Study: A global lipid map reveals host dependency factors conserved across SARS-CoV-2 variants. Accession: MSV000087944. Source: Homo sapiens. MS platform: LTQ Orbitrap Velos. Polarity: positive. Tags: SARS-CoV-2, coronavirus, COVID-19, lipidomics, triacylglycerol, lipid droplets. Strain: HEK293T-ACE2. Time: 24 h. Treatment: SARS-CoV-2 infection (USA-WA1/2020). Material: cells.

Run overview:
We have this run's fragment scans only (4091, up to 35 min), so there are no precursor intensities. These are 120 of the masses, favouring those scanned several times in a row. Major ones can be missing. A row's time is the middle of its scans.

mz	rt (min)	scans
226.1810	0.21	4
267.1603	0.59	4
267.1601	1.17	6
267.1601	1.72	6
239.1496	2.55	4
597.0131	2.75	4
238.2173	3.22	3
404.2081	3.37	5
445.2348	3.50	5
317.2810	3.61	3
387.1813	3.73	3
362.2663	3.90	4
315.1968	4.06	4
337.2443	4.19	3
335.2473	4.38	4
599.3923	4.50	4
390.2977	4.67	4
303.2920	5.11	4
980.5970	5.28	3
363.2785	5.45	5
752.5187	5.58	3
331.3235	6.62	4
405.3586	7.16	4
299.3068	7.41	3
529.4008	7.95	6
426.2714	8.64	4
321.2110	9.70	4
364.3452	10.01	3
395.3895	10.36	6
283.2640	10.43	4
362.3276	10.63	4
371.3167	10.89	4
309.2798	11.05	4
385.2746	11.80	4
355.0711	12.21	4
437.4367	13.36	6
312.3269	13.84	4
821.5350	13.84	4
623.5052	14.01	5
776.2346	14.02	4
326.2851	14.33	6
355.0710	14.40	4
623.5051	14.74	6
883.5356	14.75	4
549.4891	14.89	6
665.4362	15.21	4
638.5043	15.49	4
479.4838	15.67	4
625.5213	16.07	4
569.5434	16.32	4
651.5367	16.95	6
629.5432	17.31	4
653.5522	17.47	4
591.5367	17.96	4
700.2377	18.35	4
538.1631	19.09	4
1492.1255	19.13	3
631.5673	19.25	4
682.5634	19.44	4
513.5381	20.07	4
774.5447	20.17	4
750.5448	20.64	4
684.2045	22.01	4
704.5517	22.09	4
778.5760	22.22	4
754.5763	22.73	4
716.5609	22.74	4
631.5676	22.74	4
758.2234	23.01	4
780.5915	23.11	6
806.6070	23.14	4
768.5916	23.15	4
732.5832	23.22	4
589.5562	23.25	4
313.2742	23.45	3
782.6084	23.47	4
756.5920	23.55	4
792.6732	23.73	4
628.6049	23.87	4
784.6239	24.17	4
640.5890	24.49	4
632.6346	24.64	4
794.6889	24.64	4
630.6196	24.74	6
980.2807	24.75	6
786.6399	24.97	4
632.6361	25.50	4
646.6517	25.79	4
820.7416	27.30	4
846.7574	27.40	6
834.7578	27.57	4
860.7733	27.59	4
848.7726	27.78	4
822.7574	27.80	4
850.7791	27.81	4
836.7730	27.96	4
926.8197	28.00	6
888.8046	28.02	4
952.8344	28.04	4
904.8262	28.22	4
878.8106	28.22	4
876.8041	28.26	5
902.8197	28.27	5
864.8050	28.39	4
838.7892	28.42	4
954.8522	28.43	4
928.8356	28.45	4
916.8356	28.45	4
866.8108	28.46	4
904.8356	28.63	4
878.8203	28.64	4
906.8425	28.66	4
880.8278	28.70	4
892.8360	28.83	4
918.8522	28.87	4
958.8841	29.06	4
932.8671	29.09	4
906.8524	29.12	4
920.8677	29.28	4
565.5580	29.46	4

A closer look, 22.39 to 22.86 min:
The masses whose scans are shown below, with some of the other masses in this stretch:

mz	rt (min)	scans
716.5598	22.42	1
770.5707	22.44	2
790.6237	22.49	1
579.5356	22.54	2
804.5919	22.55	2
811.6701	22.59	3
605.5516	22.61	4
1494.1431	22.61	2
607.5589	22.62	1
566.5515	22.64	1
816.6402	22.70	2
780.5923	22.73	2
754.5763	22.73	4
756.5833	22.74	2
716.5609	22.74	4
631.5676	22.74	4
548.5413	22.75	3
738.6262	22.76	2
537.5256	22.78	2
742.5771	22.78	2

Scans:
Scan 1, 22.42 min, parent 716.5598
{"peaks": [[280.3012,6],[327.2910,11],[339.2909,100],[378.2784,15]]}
The ion is C40H79NO7P+. Estimated probability 1.00.
Fragment ions: 280.3012 C19H38N+ | 327.2910 C20H39O3+ | 339.2909 C21H39O3+ | 378.2784 C19H41NO4P+

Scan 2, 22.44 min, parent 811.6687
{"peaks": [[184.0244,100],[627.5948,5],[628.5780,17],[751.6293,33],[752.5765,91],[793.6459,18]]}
Ion formula probably C47H92N2O6P+. A better scan would help confirm this.

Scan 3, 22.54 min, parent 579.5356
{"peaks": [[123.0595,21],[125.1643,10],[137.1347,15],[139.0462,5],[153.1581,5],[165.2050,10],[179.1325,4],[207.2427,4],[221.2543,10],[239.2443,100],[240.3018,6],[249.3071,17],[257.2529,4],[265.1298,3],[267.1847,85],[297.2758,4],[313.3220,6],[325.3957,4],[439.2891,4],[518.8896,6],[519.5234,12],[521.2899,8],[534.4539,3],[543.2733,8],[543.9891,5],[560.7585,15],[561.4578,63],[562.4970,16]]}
The ion is C37H71O4+. A better scan would help confirm this. Much of the strong signal is not assigned to this ion.

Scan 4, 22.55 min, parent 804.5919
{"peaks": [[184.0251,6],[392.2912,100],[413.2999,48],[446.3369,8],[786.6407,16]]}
Ion formula probably C47H83NO7P+. A better scan would help confirm this.

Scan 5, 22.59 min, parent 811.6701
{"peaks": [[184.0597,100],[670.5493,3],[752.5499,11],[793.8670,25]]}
Ion formula probably C47H92N2O6P+. A better scan would help confirm this.

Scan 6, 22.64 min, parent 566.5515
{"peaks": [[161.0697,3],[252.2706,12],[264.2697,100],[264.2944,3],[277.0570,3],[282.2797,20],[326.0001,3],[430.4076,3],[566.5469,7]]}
The fragments point to ceramide: Cer 18:1;O2/18:0, C36H71NO3, [M+H]+. Double-bond positions are not determined.
Fragment ions: 252.2706 C17H34N+ | 264.2697 C18H34N+ | 282.2797 C18H36NO+ | 566.5469 C36H72NO3+ (precursor)

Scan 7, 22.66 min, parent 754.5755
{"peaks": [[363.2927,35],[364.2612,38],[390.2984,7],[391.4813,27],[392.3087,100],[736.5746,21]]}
Ion formula probably C43H81NO7P+. A better scan would help confirm this. Estimated probability 0.70.
Fragment ions: 364.2612 C18H39NO4P+

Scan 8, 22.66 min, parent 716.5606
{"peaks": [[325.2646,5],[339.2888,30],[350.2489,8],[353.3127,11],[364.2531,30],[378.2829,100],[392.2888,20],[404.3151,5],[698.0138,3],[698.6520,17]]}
The ion is C40H79NO7P+. A better scan would help confirm this.

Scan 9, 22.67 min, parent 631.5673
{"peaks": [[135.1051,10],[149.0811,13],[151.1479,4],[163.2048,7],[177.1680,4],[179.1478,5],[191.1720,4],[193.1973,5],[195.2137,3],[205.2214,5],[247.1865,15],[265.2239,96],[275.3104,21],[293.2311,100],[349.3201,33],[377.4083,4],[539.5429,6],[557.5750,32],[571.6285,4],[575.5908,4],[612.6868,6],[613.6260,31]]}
The ion is C41H75O4+. A better scan would help confirm this. Much of the strong signal is not assigned to this ion.

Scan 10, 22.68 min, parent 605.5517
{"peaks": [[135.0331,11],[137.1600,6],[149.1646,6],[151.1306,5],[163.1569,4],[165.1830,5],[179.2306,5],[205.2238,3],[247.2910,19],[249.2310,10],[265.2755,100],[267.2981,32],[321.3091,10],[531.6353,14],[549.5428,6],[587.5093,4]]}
Ion formula probably C39H73O4+. A better scan would help confirm this. Much of the strong signal is not assigned to this ion.

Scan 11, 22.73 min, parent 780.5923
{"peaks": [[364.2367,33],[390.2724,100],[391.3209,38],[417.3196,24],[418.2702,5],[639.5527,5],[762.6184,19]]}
Ion formula probably C45H83NO7P+. Much of the strong signal is not assigned to this ion.

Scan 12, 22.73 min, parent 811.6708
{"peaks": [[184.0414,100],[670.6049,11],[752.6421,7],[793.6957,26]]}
Probably SM 42:3;O2, C47H91N2O6P, as [M+H]+. A better scan would help confirm this. Estimated probability 0.74.

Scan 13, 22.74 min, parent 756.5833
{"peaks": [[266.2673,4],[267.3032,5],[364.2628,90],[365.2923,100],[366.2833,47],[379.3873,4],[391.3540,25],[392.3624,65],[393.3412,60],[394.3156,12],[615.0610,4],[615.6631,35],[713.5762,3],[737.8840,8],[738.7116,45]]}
Ion formula probably C43H81NO7P+. What was isolated is the M+2 isotope of that ion.

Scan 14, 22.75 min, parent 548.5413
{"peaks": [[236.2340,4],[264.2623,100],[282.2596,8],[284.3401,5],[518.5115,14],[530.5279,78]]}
The ion is C36H70NO2+. A better scan would help confirm this. Much of the strong signal is not assigned to this ion.

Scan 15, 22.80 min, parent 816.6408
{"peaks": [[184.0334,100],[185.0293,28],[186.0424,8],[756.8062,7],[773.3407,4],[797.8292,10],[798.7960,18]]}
The ion is C46H89NO8P+. What was isolated is the M+2 isotope of that ion.

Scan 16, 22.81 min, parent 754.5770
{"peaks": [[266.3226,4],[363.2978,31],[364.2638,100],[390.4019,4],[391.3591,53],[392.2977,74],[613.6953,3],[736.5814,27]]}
Ion formula probably C43H81NO7P+. Estimated probability 0.87. Likely class: Glycerophospholipids.
Fragment ions: 391.3591 C26H47O2+ | 392.2977 C27H38NO+

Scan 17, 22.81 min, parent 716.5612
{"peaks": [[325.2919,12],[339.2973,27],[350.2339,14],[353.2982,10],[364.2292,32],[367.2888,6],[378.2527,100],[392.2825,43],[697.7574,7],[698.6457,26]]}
Ion formula probably C40H79NO7P+.

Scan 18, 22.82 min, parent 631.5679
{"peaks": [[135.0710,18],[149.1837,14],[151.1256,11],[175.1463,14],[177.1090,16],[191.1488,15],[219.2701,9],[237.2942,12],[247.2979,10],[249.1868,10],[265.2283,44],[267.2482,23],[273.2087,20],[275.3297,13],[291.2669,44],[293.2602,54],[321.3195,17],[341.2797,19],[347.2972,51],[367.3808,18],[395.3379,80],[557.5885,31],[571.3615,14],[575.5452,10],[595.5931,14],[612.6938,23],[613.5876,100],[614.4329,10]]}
Ion formula probably C41H75O4+. Much of the strong signal is not assigned to this ion.

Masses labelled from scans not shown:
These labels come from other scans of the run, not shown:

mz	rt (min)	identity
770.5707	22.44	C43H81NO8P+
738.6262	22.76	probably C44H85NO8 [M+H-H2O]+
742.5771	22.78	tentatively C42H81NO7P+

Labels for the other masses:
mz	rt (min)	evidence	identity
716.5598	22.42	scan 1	C40H79NO7P+
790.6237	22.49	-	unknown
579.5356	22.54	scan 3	probably C37H71O4+ (the spectrum may be mixed)
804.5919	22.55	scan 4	tentatively C47H83NO7P+
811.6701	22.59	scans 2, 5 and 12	likely SM 42:3;O2, C47H91N2O6P [M+H]+
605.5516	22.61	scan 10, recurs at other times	tentatively C39H73O4+ (the spectrum may be mixed) (perhaps background, or a peak's tail)
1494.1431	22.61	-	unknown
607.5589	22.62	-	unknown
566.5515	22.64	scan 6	Cer 18:1;O2/18:0, C36H71NO3 [M+H]+
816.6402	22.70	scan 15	perhaps an isotope peak of C46H89NO8P+
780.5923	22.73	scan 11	tentatively C45H83NO7P+ (the spectrum may be mixed)
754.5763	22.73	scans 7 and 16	tentatively C43H81NO7P+
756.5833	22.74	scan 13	perhaps an isotope peak of C43H81NO7P+
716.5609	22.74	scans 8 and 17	probably C40H79NO7P+
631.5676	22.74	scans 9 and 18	probably C41H75O4+ (the spectrum may be mixed)
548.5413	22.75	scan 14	probably C36H70NO2+ (the spectrum may be mixed)
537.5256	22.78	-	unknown